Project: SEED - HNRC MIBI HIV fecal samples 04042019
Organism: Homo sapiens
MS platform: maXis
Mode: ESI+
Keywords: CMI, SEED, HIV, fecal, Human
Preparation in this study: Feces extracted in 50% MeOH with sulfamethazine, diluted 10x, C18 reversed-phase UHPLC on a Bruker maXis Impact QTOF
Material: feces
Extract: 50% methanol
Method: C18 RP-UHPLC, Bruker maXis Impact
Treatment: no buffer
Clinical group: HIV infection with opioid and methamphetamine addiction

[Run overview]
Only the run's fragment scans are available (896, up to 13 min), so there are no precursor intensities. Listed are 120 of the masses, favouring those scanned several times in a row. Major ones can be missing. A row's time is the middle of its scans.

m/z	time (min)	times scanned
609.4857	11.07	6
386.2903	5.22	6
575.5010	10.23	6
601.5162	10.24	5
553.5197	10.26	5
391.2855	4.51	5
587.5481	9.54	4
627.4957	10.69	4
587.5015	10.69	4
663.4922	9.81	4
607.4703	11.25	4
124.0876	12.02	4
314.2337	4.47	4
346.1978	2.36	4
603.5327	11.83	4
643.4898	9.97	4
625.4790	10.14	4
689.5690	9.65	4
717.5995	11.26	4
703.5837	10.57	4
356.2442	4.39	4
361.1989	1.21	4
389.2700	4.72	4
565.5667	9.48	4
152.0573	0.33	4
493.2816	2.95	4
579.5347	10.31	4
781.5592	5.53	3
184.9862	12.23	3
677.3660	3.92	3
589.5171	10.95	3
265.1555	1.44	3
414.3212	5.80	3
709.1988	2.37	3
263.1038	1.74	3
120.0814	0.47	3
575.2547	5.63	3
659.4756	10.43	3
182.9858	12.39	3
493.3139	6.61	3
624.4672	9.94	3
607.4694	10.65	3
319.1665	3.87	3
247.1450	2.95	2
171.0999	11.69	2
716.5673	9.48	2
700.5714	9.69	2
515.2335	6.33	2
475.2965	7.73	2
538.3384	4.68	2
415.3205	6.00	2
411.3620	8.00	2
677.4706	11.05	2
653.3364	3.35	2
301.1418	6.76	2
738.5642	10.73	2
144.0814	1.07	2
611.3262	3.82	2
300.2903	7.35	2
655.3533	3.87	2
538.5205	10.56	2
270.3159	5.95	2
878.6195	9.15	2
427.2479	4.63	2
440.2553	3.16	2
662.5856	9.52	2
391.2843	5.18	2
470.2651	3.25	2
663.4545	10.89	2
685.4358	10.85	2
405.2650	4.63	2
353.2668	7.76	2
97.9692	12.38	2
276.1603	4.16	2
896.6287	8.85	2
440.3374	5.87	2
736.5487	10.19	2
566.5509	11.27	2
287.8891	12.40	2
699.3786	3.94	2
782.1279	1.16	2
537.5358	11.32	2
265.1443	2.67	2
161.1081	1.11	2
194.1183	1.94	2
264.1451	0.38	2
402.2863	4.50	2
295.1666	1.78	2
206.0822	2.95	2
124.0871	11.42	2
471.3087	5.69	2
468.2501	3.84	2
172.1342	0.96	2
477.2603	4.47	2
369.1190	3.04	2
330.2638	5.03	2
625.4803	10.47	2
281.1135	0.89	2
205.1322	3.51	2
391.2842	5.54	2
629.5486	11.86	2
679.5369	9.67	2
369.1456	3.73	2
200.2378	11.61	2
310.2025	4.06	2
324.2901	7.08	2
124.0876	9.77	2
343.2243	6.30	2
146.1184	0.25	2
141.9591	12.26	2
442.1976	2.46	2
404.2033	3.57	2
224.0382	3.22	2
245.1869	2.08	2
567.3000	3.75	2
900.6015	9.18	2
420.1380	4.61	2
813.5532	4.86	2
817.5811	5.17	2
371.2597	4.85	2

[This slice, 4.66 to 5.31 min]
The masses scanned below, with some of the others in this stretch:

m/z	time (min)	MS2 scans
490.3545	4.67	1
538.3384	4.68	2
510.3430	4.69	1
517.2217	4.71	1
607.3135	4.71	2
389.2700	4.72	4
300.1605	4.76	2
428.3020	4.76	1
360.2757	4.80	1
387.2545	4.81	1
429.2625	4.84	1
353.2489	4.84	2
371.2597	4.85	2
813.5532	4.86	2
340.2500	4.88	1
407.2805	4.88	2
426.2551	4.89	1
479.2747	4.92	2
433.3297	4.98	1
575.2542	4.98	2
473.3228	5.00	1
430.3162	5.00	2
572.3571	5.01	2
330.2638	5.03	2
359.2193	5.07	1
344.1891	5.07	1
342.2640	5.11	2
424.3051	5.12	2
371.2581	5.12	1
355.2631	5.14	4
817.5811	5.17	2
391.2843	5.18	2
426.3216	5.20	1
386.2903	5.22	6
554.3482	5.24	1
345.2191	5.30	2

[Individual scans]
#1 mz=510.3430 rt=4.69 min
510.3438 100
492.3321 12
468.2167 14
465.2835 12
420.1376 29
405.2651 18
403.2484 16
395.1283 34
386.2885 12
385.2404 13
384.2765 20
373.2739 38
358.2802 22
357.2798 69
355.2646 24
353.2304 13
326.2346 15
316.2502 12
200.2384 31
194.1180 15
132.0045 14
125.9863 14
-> Likely Thr-CA, CC(O)C(NC(=O)CCC(C)C1CCC2C3C(O)CC4CC(O)CCC4(C)C3CC(O)C12C)C(=O)O or a close isomer (C28H47NO7, [M+H]+). A better scan would help confirm this.
Structure candidates for C28H47NO7 [M+H]+, most likely first: 10% Thr-CA, CC(O)C(NC(=O)CCC(C)C1CCC2C3C(O)CC4CC(O)CCC4(C)C3CC(O)C12C)C(=O)O; 8% CC(CCC(=O)NC(CCO)C(=O)O)C1CCC2C3C(O)CC4CC(O)CCC4(C)C3CC(O)C12C (in silico); 82% none of these
Peak formulas, by exact mass: 194.1180 C11H16NO2+; 200.2384 C13H30N+; 316.2502 C17H34NO4+; 326.2346 C18H32NO4+; 353.2304 C20H33O5+; 357.2798 C24H37O2+; 373.2739 C24H37O3+; 384.2765 C21H38NO5+; 386.2885 C21H40NO5+; 405.2651 C24H37O5+; 465.2835 C26H41O7+ loss of C2H7N; 492.3321 C28H46NO6+ loss of H2O; 510.3438 C28H48NO7+ (precursor)

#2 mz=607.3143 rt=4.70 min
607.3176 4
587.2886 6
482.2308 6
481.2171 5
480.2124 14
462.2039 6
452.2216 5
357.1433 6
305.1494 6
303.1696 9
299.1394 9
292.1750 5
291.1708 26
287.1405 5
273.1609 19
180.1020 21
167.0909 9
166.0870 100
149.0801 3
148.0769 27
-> Ion C33H43N4O7+, likely [M+H]+ of C33H42N4O7; structure open. Likely class: Tetrapyrroles and derivatives.
Peak formulas, by exact mass: 148.0769 C9H10NO+; 166.0870 C9H12NO2+; 180.1020 C10H14NO2+; 273.1609 C16H21N2O2+; 287.1405 C16H19N2O3+; 291.1708 C16H23N2O3+; 480.2124 C26H30N3O6+; 607.3176 C33H43N4O7+ (precursor)

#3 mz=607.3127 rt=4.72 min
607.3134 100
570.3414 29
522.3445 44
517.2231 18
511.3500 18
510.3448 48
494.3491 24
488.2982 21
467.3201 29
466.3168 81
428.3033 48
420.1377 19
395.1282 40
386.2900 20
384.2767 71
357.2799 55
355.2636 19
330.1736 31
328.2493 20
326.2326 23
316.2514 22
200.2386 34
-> Best ion formula, uncertain: C33H43N4O7+. A better scan would help confirm this.
Peak formulas, by exact mass: 200.2386 C13H30N+; 316.2514 C17H34NO4+; 328.2493 C18H34NO4+; 330.1736 C19H24NO4+; 395.1282 C21H19N2O6+; 517.2231 C31H33O7+ loss of C2H10N4; 607.3134 C33H43N4O7+ (precursor)

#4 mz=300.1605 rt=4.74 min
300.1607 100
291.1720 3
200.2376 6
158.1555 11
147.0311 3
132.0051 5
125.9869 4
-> The ion is C18H22NO3+. A better scan would help confirm this.

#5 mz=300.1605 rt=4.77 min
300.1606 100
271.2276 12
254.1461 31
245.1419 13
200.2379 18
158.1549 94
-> Best ion formula, uncertain: C18H22NO3+. A better scan would help confirm this.

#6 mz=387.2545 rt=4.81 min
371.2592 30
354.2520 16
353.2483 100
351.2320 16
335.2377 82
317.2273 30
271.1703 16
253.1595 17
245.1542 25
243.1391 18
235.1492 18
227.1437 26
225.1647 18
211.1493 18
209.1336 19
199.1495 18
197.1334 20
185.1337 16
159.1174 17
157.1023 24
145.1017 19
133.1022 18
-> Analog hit: 3alpha,6beta,7beta,12alpha-Tetrahydroxy-5beta-cholan-24-oic Acid | CC(CCC(=O)O)C1CCC2C3C(O)C(O)C4CC(O)CCC4(C)C3CC(O)C12C | [M+H-2H2O]+ | delta -2.0157 | -H2. Ion formula C24H35O4+. The formula is firmer than the structure.
Peak formulas, by exact mass: 133.1022 C10H13+; 145.1017 C11H13+; 157.1023 C12H13+; 159.1174 C12H15+; 185.1337 C14H17+; 197.1334 C15H17+; 199.1495 C15H19+; 209.1336 C16H17+; 211.1493 C16H19+; 225.1647 C17H21+; 227.1437 C16H19O+; 243.1391 C16H19O2+; 245.1542 C16H21O2+; 351.2320 C24H31O2+ loss of 2 H2O

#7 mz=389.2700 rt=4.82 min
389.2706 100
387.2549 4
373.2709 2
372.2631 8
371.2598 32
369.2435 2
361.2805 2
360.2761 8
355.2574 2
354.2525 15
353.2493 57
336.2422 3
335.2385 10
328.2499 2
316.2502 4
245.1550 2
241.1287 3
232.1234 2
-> Ion C24H37O4+, likely [M+H]+ of C24H36O4; structure open. Likely class: Steroids and steroid derivatives.
Peak formulas, by exact mass: 335.2385 C24H31O+ loss of 3 H2O; 353.2493 C24H33O2+ loss of 2 H2O; 371.2598 C24H35O3+ loss of H2O; 389.2706 C24H37O4+ (precursor)

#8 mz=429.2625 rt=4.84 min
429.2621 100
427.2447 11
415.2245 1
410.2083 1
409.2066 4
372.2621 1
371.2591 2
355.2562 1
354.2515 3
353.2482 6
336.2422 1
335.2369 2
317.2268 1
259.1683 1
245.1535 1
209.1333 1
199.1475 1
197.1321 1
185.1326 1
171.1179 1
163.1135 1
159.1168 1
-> The ion is C24H38NaO5+.

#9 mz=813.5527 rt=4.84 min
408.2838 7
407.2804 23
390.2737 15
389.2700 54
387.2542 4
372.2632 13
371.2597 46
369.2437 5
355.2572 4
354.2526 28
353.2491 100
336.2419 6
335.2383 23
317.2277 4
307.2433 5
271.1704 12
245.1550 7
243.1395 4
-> The ion is C48H77O10+.
Peak formulas, by exact mass: 243.1395 C16H19O2+; 245.1550 C16H21O2+; 271.1704 C18H23O2+; 307.2433 C23H31+; 317.2277 C24H29+; 335.2383 C24H31O+; 353.2491 C24H33O2+; 369.2437 C24H33O3+; 371.2597 C24H35O3+; 389.2700 C24H37O4+; 407.2804 C24H39O5+

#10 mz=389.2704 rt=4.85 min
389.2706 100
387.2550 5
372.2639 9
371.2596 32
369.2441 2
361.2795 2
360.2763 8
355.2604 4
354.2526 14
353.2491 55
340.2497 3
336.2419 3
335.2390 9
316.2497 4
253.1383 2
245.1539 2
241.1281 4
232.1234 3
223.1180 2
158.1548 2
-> Ion C24H37O4+, likely [M+H]+ of C24H36O4; structure open. Likely class: Steroids and steroid derivatives.
Peak formulas, by exact mass: 335.2390 C24H31O+ loss of 3 H2O; 353.2491 C24H33O2+ loss of 2 H2O; 371.2596 C24H35O3+ loss of H2O; 389.2706 C24H37O4+ (precursor)

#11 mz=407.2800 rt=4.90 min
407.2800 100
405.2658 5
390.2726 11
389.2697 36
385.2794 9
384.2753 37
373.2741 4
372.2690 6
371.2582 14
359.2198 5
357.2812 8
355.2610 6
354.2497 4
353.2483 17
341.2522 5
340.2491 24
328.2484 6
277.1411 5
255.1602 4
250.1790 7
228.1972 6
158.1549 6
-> Best ion formula, uncertain: C24H39O5+.

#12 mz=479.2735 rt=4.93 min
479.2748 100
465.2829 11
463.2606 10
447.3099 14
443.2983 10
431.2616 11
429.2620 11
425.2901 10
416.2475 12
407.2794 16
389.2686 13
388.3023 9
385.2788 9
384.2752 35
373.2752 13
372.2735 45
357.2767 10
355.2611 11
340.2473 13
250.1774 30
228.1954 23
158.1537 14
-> The ion is C25H39N2O7+. A better scan would help confirm this.

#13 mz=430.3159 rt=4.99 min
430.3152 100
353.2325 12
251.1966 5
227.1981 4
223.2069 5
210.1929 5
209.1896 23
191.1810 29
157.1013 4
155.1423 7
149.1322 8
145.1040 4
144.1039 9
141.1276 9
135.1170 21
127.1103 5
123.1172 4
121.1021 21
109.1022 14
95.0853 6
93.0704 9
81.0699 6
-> Ion C23H44NO6+, likely [M+H]+ of C23H43NO6; structure open.
Peak formulas, by exact mass: 81.0699 C6H9+; 93.0704 C7H9+; 95.0853 C7H11+; 109.1022 C8H13+; 121.1021 C9H13+; 123.1172 C9H15+; 135.1170 C10H15+; 141.1276 C9H17O+; 144.1039 C7H14NO2+; 149.1322 C11H17+; 155.1423 C10H19O+; 157.1013 C12H13+; 191.1810 C14H23+; 209.1896 C14H25O+; 223.2069 C15H27O+; 353.2325 C20H33O5+; 430.3152 C23H44NO6+ (precursor)

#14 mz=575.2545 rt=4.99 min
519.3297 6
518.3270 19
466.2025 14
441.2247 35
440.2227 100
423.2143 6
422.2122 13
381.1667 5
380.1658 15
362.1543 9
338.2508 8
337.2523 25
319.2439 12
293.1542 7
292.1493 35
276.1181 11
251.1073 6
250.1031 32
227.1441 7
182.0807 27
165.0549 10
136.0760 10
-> Tentatively para-Hydroxyatorvastatin, CC(C)c1c(C(=O)Nc2ccc(O)cc2)c(-c2ccccc2)c(-c2ccc(F)cc2)n1CCC(O)CC(O)CC(=O)O (C33H35FN2O6, [M+H]+). Likely class: Pyrroles.
Structure candidates for C33H35FN2O6 [M+H]+, most likely first: 53% para-Hydroxyatorvastatin, CC(C)c1c(C(=O)Nc2ccc(O)cc2)c(-c2ccccc2)c(-c2ccc(F)cc2)n1CCC(O)CC(O)CC(=O)O; 12% ortho-Hydroxyatorvastatin, CC(C)c1c(C(=O)Nc2ccccc2O)c(-c2ccccc2)c(-c2ccc(F)cc2)n1CCC(O)CC(O)CC(=O)O; 35% none of these
Peak formulas, by exact mass: 182.0807 C9H12NO3+; 250.1031 C17H13FN+; 276.1181 C19H15FN+; 292.1493 C20H19FN+

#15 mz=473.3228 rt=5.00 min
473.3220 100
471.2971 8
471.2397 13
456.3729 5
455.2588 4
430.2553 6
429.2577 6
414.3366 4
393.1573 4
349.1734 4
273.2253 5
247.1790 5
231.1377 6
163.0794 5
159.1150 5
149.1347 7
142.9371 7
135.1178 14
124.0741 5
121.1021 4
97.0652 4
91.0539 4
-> The ion is C27H46NaO5+. This ion alone may not settle the call.

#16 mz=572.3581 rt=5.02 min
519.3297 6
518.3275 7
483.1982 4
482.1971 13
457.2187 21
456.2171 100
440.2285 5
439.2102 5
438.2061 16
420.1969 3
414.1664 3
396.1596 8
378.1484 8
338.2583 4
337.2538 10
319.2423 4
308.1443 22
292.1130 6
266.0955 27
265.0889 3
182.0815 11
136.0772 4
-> Likely Tyr-CA, CC(CCC(=O)NC(Cc1ccc(O)cc1)C(=O)O)C1CCC2C3C(O)CC4CC(O)CCC4(C)C3CC(O)C12C or a close isomer (C33H49NO7, [M+H]+). Likely class: Steroids and steroid derivatives. A better scan would help confirm this.
Peak formulas, by exact mass: 136.0772 C8H10NO+; 182.0815 C9H12NO3+; 292.1130 C22H14N+; 308.1443 C23H18N+; 337.2538 C24H33O+; 518.3275 C33H44NO4+ loss of 3 H2O; 519.3297 C30H47O7+ loss of C3H3N

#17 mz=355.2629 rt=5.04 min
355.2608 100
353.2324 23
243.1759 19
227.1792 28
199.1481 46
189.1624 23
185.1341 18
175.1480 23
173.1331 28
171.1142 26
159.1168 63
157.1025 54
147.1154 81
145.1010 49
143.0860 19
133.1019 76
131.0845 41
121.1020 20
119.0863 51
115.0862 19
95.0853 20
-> Best ion formula, uncertain: C24H35O2+.
Peak formulas, by exact mass: 95.0853 C7H11+; 119.0863 C9H11+; 121.1020 C9H13+; 131.0845 C10H11+; 133.1019 C10H13+; 143.0860 C11H11+; 145.1010 C11H13+; 157.1025 C12H13+; 159.1168 C12H15+; 173.1331 C13H17+; 175.1480 C13H19+; 185.1341 C14H17+; 199.1481 C15H19+; 227.1792 C17H23+; 243.1759 C17H23O+; 355.2608 C24H35O2+ (precursor)

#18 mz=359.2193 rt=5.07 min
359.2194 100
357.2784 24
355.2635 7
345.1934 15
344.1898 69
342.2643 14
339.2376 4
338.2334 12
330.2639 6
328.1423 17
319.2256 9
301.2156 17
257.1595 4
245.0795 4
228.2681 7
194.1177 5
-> The ion is C20H32NaO4+. A better scan would help confirm this. Some main peaks are unassigned, so the spectrum may be mixed.

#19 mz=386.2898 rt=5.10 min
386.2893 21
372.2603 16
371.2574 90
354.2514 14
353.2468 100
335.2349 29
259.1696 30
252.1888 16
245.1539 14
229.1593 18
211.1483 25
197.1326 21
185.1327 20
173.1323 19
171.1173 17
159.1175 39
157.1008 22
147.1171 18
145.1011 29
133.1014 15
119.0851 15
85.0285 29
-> The ion is C21H40NO5+. A better scan would help confirm this.
Peak formulas, by exact mass: 85.0285 C4H5O2+; 119.0851 C9H11+; 133.1014 C10H13+; 145.1011 C11H13+; 147.1171 C11H15+; 157.1008 C12H13+; 159.1175 C12H15+; 171.1173 C13H15+; 173.1323 C13H17+; 185.1327 C14H17+; 197.1326 C15H17+; 211.1483 C16H19+; 386.2893 C21H40NO5+ (precursor)

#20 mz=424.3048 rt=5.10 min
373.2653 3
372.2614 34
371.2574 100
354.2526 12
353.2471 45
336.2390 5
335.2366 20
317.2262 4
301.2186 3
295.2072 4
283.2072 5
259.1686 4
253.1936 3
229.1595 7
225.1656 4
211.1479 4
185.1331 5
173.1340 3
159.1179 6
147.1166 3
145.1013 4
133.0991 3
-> Likely 3-Dehydrocholic acid, CC(CCC(=O)O)C1CCC2C3C(O)CC4CC(=O)CCC4(C)C3CC(O)C12C or a close isomer (C24H38O5, [M+NH4]+).
Structure candidates for C24H38O5 [M+NH4]+, most likely first: 39% 3-Dehydrocholic acid, CC(CCC(=O)O)C1CCC2C3C(O)CC4CC(=O)CCC4(C)C3CC(O)C12C; 61% none of these
Peak formulas, by exact mass: 145.1013 C11H13+; 159.1179 C12H15+; 185.1331 C14H17+; 229.1595 C16H21O+; 295.2072 C21H27O+; 335.2366 C24H31O+; 353.2471 C24H33O2+; 371.2574 C24H35O3+ loss of 2 H2O + NH3

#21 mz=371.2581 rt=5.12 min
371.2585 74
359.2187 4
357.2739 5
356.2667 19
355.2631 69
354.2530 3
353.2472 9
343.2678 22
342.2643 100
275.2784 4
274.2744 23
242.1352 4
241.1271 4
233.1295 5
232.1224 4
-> The ion is C24H35O3+. A better scan would help confirm this.

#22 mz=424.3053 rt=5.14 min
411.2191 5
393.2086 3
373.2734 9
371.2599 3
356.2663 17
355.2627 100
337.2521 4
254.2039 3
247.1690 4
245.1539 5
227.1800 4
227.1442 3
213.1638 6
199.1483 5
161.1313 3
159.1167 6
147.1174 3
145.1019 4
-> Best ion formula, uncertain: C24H42NO5+.

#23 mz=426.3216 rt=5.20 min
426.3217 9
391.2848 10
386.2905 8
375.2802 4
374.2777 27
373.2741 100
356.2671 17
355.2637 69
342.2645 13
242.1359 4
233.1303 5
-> Likely cholic acid, CC(CCC(=O)O)C1CCC2C3C(O)CC4CC(O)CCC4(C)C3CC(O)C12C or a close isomer (C24H40O5, [M+NH4]+). Likely class: Steroids and steroid derivatives.
Structure candidates for C24H40O5 [M+NH4]+, most likely first: 30% cholic acid, CC(CCC(=O)O)C1CCC2C3C(O)CC4CC(O)CCC4(C)C3CC(O)C12C; 9% avicholic acid, CC(CCC(=O)O)C1C(O)CC2C3C(O)CC4CC(O)CCC4(C)C3CCC21C; 8% 1,3,12-Trihydroxycholan-24-oic acid, CC(CCC(=O)O)C1CCC2C3CCC4CC(O)CC(O)C4(C)C3CC(O)C12C; 6% Cygnocholic acid, CC(CCC(=O)O)C1CC(O)C2C3C(O)CC4CC(O)CCC4(C)C3CCC12C; 6% 1beta,3alpha,7alpha-Trihydroxy-5beta-cholan-24-oic Acid, CC(CCC(=O)O)C1CCC2C3C(O)CC4CC(O)CC(O)C4(C)C3CCC12C; 41% none of these
Peak formulas, by exact mass: 342.2645 C19H36NO4+ loss of C5H8O; 355.2637 C24H35O2+; 373.2741 C24H37O3+ loss of 2 H2O + NH3; 386.2905 C21H40NO5+ loss of C3H4; 391.2848 C24H39O4+ loss of H2O + NH3; 426.3217 C24H44NO5+ (precursor)

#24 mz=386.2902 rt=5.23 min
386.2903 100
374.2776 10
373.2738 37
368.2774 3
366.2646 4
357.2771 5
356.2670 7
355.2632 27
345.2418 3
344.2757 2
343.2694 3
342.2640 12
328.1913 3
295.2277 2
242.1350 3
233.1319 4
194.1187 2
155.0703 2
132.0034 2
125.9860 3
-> The ion is C21H40NO5+. A better scan would help confirm this.

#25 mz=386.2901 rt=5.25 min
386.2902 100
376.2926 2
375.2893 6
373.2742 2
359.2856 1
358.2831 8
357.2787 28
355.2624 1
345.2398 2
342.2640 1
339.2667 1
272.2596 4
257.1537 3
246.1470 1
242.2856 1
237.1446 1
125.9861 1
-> The ion is C21H40NO5+. A better scan would help confirm this.

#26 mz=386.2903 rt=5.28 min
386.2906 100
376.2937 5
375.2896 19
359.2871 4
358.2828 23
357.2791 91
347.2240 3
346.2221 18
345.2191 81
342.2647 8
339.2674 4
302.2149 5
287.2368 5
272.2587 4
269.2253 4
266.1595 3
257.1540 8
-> The ion is C21H40NO5+. A better scan would help confirm this. Some main peaks are unassigned, so the spectrum may be mixed.

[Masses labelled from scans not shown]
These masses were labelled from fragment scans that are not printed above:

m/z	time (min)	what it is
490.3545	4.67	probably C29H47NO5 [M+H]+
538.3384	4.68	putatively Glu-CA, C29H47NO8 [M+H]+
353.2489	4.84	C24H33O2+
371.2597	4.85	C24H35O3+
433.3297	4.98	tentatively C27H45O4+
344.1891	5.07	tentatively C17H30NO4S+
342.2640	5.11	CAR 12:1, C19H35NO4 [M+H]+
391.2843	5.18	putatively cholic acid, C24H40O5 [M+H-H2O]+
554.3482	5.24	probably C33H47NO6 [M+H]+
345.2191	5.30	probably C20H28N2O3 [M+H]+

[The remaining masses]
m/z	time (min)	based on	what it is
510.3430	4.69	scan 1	likely Thr-CA or an isomer, C28H47NO7 [M+H]+
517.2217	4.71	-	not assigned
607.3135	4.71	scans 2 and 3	probably C33H42N4O7 [M+H]+
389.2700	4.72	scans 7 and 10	probably C24H36O4 [M+H]+
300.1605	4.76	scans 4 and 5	probably C18H22NO3+
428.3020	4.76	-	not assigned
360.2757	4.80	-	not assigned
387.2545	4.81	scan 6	C24H35O4+
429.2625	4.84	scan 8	probably C24H38NaO5+
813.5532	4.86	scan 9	C48H77O10+
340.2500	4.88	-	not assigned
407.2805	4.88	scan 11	tentatively C24H39O5+
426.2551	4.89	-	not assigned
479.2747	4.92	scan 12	probably C25H39N2O7+
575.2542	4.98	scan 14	tentatively para-Hydroxyatorvastatin, C33H35FN2O6 [M+H]+
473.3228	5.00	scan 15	probably C27H46NaO5+
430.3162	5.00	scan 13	probably C23H43NO6 [M+H]+
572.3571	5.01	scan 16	likely Tyr-CA or an isomer, C33H49NO7 [M+H]+
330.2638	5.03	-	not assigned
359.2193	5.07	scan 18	probably C20H32NaO4+ (the spectrum may be mixed)
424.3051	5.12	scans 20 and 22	likely 3-Dehydrocholic acid or an isomer, C24H38O5 [M+NH4]+
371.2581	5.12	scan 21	probably C24H35O3+
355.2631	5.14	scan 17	tentatively C24H35O2+
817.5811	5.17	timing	probably [2M+H]+ of the molecule that gives 426.3216 (likely cholic acid or an isomer)
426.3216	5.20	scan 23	likely cholic acid or an isomer, C24H40O5 [M+NH4]+
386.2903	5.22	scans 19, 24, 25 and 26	probably C21H40NO5+

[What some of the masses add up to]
- At 5.20 min, 2 masses probably come from one molecule, likely cholic acid or an isomer (C24H40O5): 426.3216 [M+NH4]+ and 817.5811 [2M+H]+.